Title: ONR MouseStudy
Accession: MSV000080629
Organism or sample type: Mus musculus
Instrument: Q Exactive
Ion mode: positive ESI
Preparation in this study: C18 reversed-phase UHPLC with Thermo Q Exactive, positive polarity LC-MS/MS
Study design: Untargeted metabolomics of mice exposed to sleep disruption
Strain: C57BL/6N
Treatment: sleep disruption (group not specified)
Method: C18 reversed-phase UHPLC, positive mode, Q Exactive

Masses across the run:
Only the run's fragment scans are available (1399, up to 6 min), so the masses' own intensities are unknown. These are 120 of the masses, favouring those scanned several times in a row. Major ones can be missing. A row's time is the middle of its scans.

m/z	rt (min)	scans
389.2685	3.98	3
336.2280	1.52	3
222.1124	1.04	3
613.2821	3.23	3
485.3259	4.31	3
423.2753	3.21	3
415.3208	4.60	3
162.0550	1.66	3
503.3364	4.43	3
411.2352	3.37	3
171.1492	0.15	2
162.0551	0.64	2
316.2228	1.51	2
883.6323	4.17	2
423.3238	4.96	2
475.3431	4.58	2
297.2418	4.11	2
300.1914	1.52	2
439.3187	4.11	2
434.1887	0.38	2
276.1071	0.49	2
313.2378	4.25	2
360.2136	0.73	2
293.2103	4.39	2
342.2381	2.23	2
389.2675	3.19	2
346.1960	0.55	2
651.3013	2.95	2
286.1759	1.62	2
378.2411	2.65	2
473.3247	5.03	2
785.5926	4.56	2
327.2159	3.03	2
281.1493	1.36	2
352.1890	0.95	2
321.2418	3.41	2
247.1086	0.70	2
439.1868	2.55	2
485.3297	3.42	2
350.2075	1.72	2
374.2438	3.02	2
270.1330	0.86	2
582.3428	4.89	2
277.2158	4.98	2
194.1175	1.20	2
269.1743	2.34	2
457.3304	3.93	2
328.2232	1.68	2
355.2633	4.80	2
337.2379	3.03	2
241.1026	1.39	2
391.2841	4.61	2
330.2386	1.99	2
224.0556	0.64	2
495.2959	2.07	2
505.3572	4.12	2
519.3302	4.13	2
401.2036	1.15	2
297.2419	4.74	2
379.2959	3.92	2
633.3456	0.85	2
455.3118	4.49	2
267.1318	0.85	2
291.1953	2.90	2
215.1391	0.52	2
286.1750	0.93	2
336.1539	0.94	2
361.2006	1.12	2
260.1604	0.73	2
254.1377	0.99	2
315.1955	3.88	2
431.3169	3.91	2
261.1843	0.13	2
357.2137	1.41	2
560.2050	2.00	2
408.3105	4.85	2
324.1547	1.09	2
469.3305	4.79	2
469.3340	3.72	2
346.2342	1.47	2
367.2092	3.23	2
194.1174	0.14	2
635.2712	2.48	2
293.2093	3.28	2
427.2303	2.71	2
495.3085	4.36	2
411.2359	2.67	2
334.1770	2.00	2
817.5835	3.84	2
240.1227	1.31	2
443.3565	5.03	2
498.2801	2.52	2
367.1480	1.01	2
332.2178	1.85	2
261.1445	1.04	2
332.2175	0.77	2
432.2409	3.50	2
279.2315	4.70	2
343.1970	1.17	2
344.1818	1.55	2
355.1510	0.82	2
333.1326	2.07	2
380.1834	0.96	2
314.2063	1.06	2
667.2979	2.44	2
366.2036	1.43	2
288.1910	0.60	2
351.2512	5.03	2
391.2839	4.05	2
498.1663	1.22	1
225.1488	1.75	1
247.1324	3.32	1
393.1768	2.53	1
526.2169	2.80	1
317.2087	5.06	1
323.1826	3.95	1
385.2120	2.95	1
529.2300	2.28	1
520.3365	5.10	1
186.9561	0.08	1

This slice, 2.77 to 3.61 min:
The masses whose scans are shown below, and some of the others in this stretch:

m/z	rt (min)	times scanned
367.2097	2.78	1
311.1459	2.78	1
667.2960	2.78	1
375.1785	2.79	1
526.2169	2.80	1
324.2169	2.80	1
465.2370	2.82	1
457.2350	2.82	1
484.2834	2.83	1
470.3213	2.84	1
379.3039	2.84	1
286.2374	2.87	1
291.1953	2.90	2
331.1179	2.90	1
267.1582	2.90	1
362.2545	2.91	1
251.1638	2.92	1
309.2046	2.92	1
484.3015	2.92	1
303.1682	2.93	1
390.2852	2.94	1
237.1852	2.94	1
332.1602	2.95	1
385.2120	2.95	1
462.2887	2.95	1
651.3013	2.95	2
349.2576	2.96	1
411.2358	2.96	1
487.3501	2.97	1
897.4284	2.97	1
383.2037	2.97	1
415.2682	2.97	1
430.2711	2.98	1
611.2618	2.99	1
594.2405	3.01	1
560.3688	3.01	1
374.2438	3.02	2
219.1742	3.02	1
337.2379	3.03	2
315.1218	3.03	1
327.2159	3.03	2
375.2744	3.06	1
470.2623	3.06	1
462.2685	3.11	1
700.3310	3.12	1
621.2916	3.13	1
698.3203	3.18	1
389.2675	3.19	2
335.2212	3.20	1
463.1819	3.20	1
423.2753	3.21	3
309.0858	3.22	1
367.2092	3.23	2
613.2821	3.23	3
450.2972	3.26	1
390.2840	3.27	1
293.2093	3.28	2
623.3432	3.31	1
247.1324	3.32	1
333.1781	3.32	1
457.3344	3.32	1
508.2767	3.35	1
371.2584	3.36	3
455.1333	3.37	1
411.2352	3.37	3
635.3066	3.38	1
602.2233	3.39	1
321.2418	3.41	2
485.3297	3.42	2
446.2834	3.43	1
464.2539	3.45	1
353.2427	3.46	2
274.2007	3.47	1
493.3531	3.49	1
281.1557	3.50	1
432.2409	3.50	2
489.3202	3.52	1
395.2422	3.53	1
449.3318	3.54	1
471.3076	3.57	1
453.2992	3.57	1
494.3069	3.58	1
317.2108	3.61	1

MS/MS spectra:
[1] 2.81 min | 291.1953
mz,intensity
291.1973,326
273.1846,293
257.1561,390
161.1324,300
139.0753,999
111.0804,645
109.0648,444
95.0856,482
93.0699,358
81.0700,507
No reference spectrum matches. Formula: undetermined. Losses from the precursor: H2O to 273.1846. Low-mass fragments fit 161.1324 C12H17+, 111.0804 C7H11O+, 109.0648 C7H9O+, 95.0856 C7H11+, 93.0699 C7H9+, 81.0700 C6H9+.

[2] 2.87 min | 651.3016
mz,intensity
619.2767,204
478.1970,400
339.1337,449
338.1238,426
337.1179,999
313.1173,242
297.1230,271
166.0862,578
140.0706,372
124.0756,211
Likely formula C34H42N4O9 ([M+H]+, ion C34H43N4O9+). Confidence 0.88.
Assigned peaks:
124.0756: C7H10NO+
140.0706: C7H10NO2+
166.0862: C9H12NO2+
297.1230: C17H17N2O3+
313.1173: C17H17N2O4+
337.1179: C19H17N2O4+
339.1337: C19H19N2O4+
478.1970: C26H28N3O6+
619.2767: C33H39N4O8+ loss of CH4O

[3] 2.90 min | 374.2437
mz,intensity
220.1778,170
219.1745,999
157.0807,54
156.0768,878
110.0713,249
Likely formula C21H31N3O3 ([M+H]+, ion C21H32N3O3+). Confidence 0.98.
Assigned peaks:
110.0713: C5H8N3+
156.0768: C6H10N3O2+
219.1745: C15H23O+
Structure candidates for C21H31N3O3 [M+H]+, most likely first:
CC(C)(C)c1cc(CNC(Cc2cnc[nH]2)C(=O)O)cc(C(C)(C)C)c1O (in silico) (20%)
none of these (80%)

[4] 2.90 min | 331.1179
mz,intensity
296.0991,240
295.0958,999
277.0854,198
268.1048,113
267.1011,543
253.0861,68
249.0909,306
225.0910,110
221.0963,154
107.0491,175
Likely formula C18H18O6 ([M+H]+, ion C18H19O6+). Confidence 0.88.
Assigned peaks:
107.0491: C7H7O+
221.0963: C16H13O+
225.0910: C15H13O2+
249.0909: C17H13O2+
253.0861: C16H13O3+ loss of C2H6O3
267.1011: C17H15O3+ loss of CH2O2 + H2O
277.0854: C18H13O3+ loss of 3 H2O
295.0958: C18H15O4+ loss of 2 H2O
Structure candidates for C18H18O6 [M+H]+, most likely first:
O=C(O)CCc1ccc(O)c(-c2cc(CCC(=O)O)ccc2O)c1 (26%)
O=C(O)CCc1ccc(Oc2cc(CCC(=O)O)ccc2O)cc1 (8%)
none of these (66%)

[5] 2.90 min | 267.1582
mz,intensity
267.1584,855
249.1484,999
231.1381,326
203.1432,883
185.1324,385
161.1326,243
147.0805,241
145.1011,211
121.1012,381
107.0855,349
Composition C15H23O4+; not identified further. Confidence 1.00.
Assigned peaks:
107.0855: C8H11+
145.1011: C11H13+
147.0805: C10H11O+
161.1326: C12H17+
185.1324: C14H17+
203.1432: C14H19O+ loss of CH2O2 + H2O
231.1381: C15H19O2+ loss of 2 H2O
249.1484: C15H21O3+ loss of H2O
267.1584: precursor

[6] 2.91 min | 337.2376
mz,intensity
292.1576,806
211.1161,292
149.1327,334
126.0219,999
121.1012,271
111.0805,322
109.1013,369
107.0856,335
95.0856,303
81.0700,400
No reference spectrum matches. Formula: undetermined. Low-mass fragments fit 149.1327 C11H17+, 111.0805 C7H11O+, 109.1013 C8H13+, 107.0856 C8H11+, 95.0856 C7H11+, 81.0700 C6H9+.

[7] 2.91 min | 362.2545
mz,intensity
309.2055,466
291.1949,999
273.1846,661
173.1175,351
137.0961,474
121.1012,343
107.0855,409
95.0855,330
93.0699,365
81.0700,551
Likely formula C18H32O6 ([M+NH4]+, ion C18H36NO6+). Confidence 0.98.
Assigned peaks:
81.0700: C6H9+
93.0699: C7H9+
95.0855: C7H11+
107.0855: C8H11+
137.0961: C9H13O+
173.1175: C9H17O3+
273.1846: C18H25O2+
291.1949: C18H27O3+
309.2055: C18H29O4+ loss of 2 H2O + NH3
Structure candidates for C18H32O6 [M+NH4]+, most likely first:
delta14-10-PhytoF, CCC(O)C=CC1OC(C(O)CCCCCCCC(=O)O)CC1O (13%)
delta14-9-PhytoF, CCC(O)C=CC(O)C1CC(O)C(CCCCCCCC(=O)O)O1 (9%)
delta10-13-PhytoF, CCC1OC(C(O)C=CC(O)CCCCCCCC(=O)O)CC1O (4%)
FA 18:2+4O, CCC(O)C1CC(O)C(C=CC(O)CCCCCCCC(=O)O)O1 (4%)
none of these (70%)

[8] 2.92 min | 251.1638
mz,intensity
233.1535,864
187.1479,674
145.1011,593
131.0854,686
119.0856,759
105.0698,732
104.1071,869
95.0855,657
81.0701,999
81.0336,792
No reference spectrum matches. Formula: undetermined. Losses from the precursor: H2O to 233.1535, CH2O2 + H2O to 187.1479. Low-mass fragments fit 145.1011 C11H13+, 131.0854 C10H11+, 119.0856 C9H11+, 105.0698 C8H9+, 104.1071 C5H14NO+, 95.0855 C7H11+, 81.0701 C6H9+, 81.0336 C5H5O+. Commonly read as 104.1071 (choline), though other structures fit.

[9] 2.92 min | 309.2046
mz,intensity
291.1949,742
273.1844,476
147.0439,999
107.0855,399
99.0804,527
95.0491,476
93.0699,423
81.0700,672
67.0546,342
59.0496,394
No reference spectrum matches. Formula: undetermined. Losses from the precursor: H2O to 291.1949, 2 H2O to 273.1844. Low-mass fragments fit 107.0855 C8H11+, 99.0804 C6H11O+, 95.0491 C6H7O+, 93.0699 C7H9+, 81.0700 C6H9+, 67.0546 C5H7+, 59.0496 C3H7O+.

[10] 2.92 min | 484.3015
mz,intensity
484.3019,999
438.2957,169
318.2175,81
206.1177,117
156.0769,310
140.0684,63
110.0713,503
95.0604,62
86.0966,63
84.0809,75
Likely formula C24H41N3O7 ([M+H]+, ion C24H42N3O7+). Confidence 0.77. Class: Carboxylic acids and derivatives. A better scan would help confirm this.
Assigned peaks:
84.0809: C5H10N+
86.0966: C5H12N+
95.0604: C5H7N2+
110.0713: C5H8N3+
156.0769: C6H10N3O2+
206.1177: C12H16NO2+
318.2175: C18H28N3O2+
438.2957: C23H40N3O5+ loss of CH2O2
484.3019: precursor

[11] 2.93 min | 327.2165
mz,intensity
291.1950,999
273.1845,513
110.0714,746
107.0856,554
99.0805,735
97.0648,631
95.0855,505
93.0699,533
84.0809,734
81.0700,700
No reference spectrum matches. Formula: undetermined. Losses from the precursor: 2 H2O to 291.1950, 3 H2O to 273.1845. Low-mass fragments fit 107.0856 C8H11+, 99.0805 C6H11O+, 97.0648 C6H9O+, 95.0855 C7H11+, 93.0699 C7H9+, 84.0809 C5H10N+, 81.0700 C6H9+. Commonly read as 84.0809 (lysine or pipecolate immonium), though other structures fit.

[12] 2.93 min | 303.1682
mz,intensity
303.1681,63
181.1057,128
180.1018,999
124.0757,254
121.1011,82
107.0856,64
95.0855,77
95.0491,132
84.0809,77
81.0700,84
Ion formula probably C17H23N2O3+. A better scan would help confirm this. Confidence 0.59.
Assigned peaks:
81.0700: C6H9+
84.0809: C5H10N+
95.0491: C6H7O+
95.0855: C7H11+
107.0856: C8H11+
124.0757: C7H10NO+
180.1018: C10H14NO2+
303.1681: precursor

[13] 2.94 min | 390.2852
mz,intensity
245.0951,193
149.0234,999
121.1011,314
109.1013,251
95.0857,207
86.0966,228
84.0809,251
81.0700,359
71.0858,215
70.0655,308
Ion formula probably C20H40NO6+. A better scan would help confirm this. Confidence 0.75.
Assigned peaks:
71.0858: C5H11+
81.0700: C6H9+
95.0857: C7H11+
109.1013: C8H13+
149.0234: C8H5O3+

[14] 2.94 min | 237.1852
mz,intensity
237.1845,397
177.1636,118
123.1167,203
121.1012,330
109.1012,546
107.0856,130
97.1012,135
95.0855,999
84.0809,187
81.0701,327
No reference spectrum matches. Formula: undetermined. Losses from the precursor: C2H4O2 to 177.1636. Low-mass fragments fit 123.1167 C9H15+, 109.1012 C8H13+, 107.0856 C8H11+, 97.1012 C7H13+, 95.0855 C7H11+, 81.0701 C6H9+.

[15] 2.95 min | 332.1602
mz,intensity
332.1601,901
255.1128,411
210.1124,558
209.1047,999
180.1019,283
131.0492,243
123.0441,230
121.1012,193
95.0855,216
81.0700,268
Ion formula probably C17H22N3O4+. A better scan would help confirm this. Confidence 0.86.
Assigned peaks:
81.0700: C6H9+
95.0855: C7H11+
123.0441: C7H7O2+
131.0492: C9H7O+
180.1019: C10H14NO2+
209.1047: C11H15NO3+•
210.1124: C11H16NO3+
255.1128: C15H15N2O2+ loss of C2H7NO2
332.1601: precursor
Structure candidates for C17H18N2O4 [M+NH4]+, most likely first:
DMCM, CCc1c(C(=O)OC)ncc2[nH]c3cc(OC)c(OC)cc3c12 (29%)
none of these (71%)

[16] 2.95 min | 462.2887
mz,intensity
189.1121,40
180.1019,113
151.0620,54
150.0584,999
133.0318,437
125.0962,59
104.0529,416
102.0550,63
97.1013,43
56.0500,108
Ion formula probably C23H44NO6S+. Confidence 0.72.
Assigned peaks:
56.0500: C3H6N+
97.1013: C7H13+
102.0550: C4H8NO2+
104.0529: C4H10NS+
125.0962: C8H13O+
133.0318: C5H9O2S+
150.0584: C5H12NO2S+
180.1019: C10H14NO2+
189.1121: C9H17O4+

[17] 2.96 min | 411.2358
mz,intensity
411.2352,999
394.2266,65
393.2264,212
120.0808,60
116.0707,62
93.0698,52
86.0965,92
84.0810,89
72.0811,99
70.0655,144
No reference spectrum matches. Formula: undetermined. Losses from the precursor: H2O to 393.2264. Low-mass fragments fit 120.0808 C8H10N+, 116.0707 C5H10NO2+, 93.0698 C7H9+, 86.0965 C5H12N+, 84.0810 C5H10N+, 72.0811 C4H10N+, 70.0655 C4H8N+. Commonly read as 120.0808 (phenylalanine immonium), 86.0965 (leucine or isoleucine immonium), 84.0810 (lysine or pipecolate immonium), though other structures fit.

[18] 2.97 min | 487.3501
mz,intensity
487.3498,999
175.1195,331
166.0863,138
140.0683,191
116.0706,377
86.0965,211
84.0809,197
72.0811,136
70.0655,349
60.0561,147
Ion formula probably C27H48N2NaO4+. Another ion of the same compound would help confirm this. Confidence 0.70.
Assigned peaks:
70.0655: C4H8N+
72.0811: C4H10N+
84.0809: C5H10N+
86.0965: C5H12N+
116.0706: C5H10NO2+
140.0683: C5H11NNaO2+
166.0863: C9H12NO2+
487.3498: precursor

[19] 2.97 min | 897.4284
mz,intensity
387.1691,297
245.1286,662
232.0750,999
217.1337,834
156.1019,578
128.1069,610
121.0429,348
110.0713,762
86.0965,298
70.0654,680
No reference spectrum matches. Formula: undetermined. Low-mass fragments fit 156.1019 C8H14NO2+, 128.1069 C7H14NO+, 110.0713 C5H8N3+, 86.0965 C5H12N+, 70.0654 C4H8N+. Commonly read as 110.0713 (histidine immonium), 86.0965 (leucine or isoleucine immonium), 70.0654 (proline immonium), though other structures fit.

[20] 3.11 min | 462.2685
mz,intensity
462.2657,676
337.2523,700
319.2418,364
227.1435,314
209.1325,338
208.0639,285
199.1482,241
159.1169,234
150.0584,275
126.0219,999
Ion formula probably C26H40NO4S+. Confidence 0.64.
Assigned peaks:
126.0219: C2H8NO3S+
150.0584: C5H12NO2S+
159.1169: C12H15+
199.1482: C15H19+
208.0639: C7H14NO4S+
209.1325: C16H17+
227.1435: C16H19O+
319.2418: C24H31+
337.2523: C24H33O+
462.2657: precursor

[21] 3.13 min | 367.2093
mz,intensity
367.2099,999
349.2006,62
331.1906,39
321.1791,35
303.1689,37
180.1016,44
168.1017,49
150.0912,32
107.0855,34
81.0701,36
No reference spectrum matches. Formula: undetermined. Low-mass fragments fit 107.0855 C8H11+, 81.0701 C6H9+.

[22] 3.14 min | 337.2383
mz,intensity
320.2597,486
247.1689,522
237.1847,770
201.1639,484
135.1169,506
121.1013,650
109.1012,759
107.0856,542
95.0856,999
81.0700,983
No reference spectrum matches. Formula: undetermined. Low-mass fragments fit 135.1169 C10H15+, 109.1012 C8H13+, 107.0856 C8H11+, 95.0856 C7H11+, 81.0700 C6H9+.

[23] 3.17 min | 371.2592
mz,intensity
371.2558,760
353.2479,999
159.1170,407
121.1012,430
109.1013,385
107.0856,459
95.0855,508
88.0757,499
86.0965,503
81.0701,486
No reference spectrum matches. Formula: undetermined. Losses from the precursor: H2O to 353.2479. Low-mass fragments fit 159.1170 C12H15+, 109.1013 C8H13+, 107.0856 C8H11+, 95.0855 C7H11+, 88.0757 C4H10NO+, 86.0965 C5H12N+, 81.0701 C6H9+. Commonly read as 86.0965 (leucine or isoleucine immonium), though other structures fit.

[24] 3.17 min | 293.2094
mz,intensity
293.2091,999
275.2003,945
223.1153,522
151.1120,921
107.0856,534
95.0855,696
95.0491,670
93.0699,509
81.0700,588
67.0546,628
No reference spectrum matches. Formula: undetermined. Low-mass fragments fit 151.1120 C10H15O+, 107.0856 C8H11+, 95.0855 C7H11+, 95.0491 C6H7O+, 93.0699 C7H9+, 81.0700 C6H9+, 67.0546 C5H7+.

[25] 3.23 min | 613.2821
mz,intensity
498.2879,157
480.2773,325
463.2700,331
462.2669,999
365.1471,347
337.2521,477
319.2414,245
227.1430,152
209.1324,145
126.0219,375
Tentatively 3-Sulfocholyltaurine, CC(CCC(=O)NCCS(=O)(=O)O)C1CCC2C3C(O)CC4CC(OS(=O)(=O)O)CCC4(C)C3CC(O)C12C or a related isomer (C26H45NO10S2, [M+NH4]+). Confidence 0.52.
Assigned peaks:
126.0219: C2H8NO3S+
227.1430: C16H19O+
Structure candidates for C26H45NO10S2 [M+NH4]+, most likely first:
3-Sulfocholyltaurine, CC(CCC(=O)NCCS(=O)(=O)O)C1CCC2C3C(O)CC4CC(OS(=O)(=O)O)CCC4(C)C3CC(O)C12C (28%)
CC(CCC(=O)NCCS(=O)(=O)O)C1CCC2C3C(OS(=O)(=O)O)CC4CC(O)CCC4(C)C3CC(O)C12C (14%)
CC(CCC(=O)NCCS(=O)(=O)O)C1CCC2C3C(O)CC4CC(O)CCC4(C)C3CC(OS(=O)(=O)O)C12C (in silico) (3%)
none of these (55%)

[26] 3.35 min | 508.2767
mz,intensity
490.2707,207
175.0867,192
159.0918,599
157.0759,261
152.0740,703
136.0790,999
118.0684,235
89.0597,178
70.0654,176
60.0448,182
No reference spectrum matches. Formula: undetermined. Low-mass fragments fit 159.0918 C10H11N2+, 157.0759 C10H9N2+, 89.0597 C4H9O2+, 70.0654 C4H8N+, 60.0448 C2H6NO+. Commonly read as 159.0918 (tryptophan immonium), 89.0597 (polyethylene glycol unit), 70.0654 (proline immonium), though other structures fit.

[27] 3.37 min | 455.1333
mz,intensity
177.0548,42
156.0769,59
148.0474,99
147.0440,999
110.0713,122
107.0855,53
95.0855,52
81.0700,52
Likely formula C22H24O9 ([M+Na]+, ion C22H24NaO9+). A better scan would help confirm this. Confidence 0.78.
Assigned peaks:
81.0700: C6H9+
95.0855: C7H11+
107.0855: C8H11+
147.0440: C9H7O2+
177.0548: C10H9O3+
Structure candidates for C22H24O9 [M+Na]+, most likely first:
COc1cc(C(=O)C(CO)Oc2c(OC)cc(C=CC=O)cc2OC)cc(OC)c1O (in silico) (11%)
COC(=O)C=Cc1ccc(OC(CO)C(=O)c2cc(OC)c(O)c(OC)c2)c(OC)c1 (in silico) (5%)
none of these (84%)

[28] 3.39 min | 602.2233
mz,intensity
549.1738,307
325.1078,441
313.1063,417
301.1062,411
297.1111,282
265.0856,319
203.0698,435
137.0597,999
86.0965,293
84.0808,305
Composition C30H36NO12+; not identified further. Confidence 0.99.
Assigned peaks:
137.0597: C8H9O2+
203.0698: C12H11O3+
265.0856: C17H13O3+
297.1111: C18H17O4+
301.1062: C17H17O5+
313.1063: C18H17O5+
325.1078: C19H17O5+
549.1738: C30H29O10+ loss of 2 H2O + NH3

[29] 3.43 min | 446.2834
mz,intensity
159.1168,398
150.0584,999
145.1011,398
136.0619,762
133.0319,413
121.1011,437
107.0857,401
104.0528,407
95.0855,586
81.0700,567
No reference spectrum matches. Formula: undetermined. Low-mass fragments fit 159.1168 C12H15+, 145.1011 C11H13+, 107.0857 C8H11+, 95.0855 C7H11+, 81.0700 C6H9+.

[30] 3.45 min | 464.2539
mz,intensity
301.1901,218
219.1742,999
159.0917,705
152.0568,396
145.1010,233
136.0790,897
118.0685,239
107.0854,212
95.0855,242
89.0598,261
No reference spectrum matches. Candidate ion formulas, none certain: C19H38N5O6S+, score 0.26. Low-mass fragments fit 159.0917 C10H11N2+, 145.1010 C11H13+, 107.0854 C8H11+, 95.0855 C7H11+, 89.0598 C4H9O2+. Commonly read as 159.0917 (tryptophan immonium), 89.0598 (polyethylene glycol unit), though other structures fit.

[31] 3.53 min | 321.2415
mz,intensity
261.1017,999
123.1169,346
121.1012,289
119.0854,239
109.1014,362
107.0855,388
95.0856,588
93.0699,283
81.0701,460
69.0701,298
Composition C20H33O3+; not identified further. Confidence 1.00.
Assigned peaks:
69.0701: C5H9+
81.0701: C6H9+
93.0699: C7H9+
95.0856: C7H11+
107.0855: C8H11+
109.1014: C8H13+
119.0854: C9H11+
123.1169: C9H15+

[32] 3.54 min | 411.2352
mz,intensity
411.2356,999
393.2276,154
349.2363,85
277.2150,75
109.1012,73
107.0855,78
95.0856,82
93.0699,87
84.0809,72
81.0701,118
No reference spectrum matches. Formula: undetermined. Low-mass fragments fit 109.1012 C8H13+, 107.0855 C8H11+, 95.0856 C7H11+, 93.0699 C7H9+, 84.0809 C5H10N+, 81.0701 C6H9+. Commonly read as 84.0809 (lysine or pipecolate immonium), though other structures fit.

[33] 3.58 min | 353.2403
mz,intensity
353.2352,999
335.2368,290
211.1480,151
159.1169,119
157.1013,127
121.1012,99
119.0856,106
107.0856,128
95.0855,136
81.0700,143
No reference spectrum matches. Formula: undetermined. Low-mass fragments fit 119.0856 C9H11+, 107.0856 C8H11+, 95.0855 C7H11+, 81.0700 C6H9+.

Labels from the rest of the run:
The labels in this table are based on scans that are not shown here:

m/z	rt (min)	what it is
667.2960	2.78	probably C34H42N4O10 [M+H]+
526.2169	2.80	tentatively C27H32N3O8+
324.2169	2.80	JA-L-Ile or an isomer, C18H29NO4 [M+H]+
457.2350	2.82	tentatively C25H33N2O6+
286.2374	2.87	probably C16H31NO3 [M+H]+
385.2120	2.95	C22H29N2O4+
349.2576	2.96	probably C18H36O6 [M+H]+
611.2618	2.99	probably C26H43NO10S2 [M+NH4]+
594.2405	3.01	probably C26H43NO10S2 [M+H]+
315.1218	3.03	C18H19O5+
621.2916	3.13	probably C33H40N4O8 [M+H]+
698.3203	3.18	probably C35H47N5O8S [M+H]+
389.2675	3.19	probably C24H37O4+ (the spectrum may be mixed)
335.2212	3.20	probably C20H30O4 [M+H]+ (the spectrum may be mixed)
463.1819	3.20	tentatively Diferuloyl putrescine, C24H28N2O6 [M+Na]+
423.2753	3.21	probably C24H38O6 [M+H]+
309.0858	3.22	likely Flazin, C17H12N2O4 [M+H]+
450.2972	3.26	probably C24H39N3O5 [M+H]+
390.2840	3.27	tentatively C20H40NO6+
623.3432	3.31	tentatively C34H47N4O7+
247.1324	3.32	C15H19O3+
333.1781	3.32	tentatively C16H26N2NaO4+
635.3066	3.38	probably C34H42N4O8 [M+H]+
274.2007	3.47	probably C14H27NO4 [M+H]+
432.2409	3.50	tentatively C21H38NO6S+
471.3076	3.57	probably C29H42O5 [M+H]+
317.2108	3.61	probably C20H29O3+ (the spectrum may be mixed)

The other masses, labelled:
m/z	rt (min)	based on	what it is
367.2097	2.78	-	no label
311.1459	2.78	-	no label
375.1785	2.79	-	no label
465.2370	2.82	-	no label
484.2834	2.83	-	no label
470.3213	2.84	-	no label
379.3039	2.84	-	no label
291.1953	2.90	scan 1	no label
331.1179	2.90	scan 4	probably C18H18O6 [M+H]+
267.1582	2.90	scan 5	C15H23O4+
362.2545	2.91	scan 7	probably C18H32O6 [M+NH4]+
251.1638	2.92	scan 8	no label
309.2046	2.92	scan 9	no label
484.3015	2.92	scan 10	probably C24H41N3O7 [M+H]+
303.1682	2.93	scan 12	tentatively C17H23N2O3+
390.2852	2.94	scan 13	tentatively C20H40NO6+
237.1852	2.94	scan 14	no label
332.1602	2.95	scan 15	tentatively C17H22N3O4+
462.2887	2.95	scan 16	tentatively C23H44NO6S+
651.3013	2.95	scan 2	probably C34H42N4O9 [M+H]+
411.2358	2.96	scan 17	no label
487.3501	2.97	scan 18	tentatively C27H48N2NaO4+
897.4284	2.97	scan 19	no label
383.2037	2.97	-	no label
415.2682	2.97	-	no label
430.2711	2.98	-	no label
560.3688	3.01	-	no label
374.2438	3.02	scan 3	probably C21H31N3O3 [M+H]+
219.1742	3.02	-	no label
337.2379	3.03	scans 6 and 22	no label
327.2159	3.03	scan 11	no label
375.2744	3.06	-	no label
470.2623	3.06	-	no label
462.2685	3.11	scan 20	tentatively C26H40NO4S+
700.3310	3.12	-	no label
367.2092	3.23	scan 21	no label
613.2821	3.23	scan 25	tentatively 3-Sulfocholyltaurine or an isomer, C26H45NO10S2 [M+NH4]+
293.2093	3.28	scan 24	no label
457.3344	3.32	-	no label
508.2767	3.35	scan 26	no label
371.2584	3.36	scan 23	no label
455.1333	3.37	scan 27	probably C22H24O9 [M+Na]+
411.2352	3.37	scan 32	no label
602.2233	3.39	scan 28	C30H36NO12+
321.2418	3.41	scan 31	C20H33O3+
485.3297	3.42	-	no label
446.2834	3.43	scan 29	no label
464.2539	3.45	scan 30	no label
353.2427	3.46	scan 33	no label
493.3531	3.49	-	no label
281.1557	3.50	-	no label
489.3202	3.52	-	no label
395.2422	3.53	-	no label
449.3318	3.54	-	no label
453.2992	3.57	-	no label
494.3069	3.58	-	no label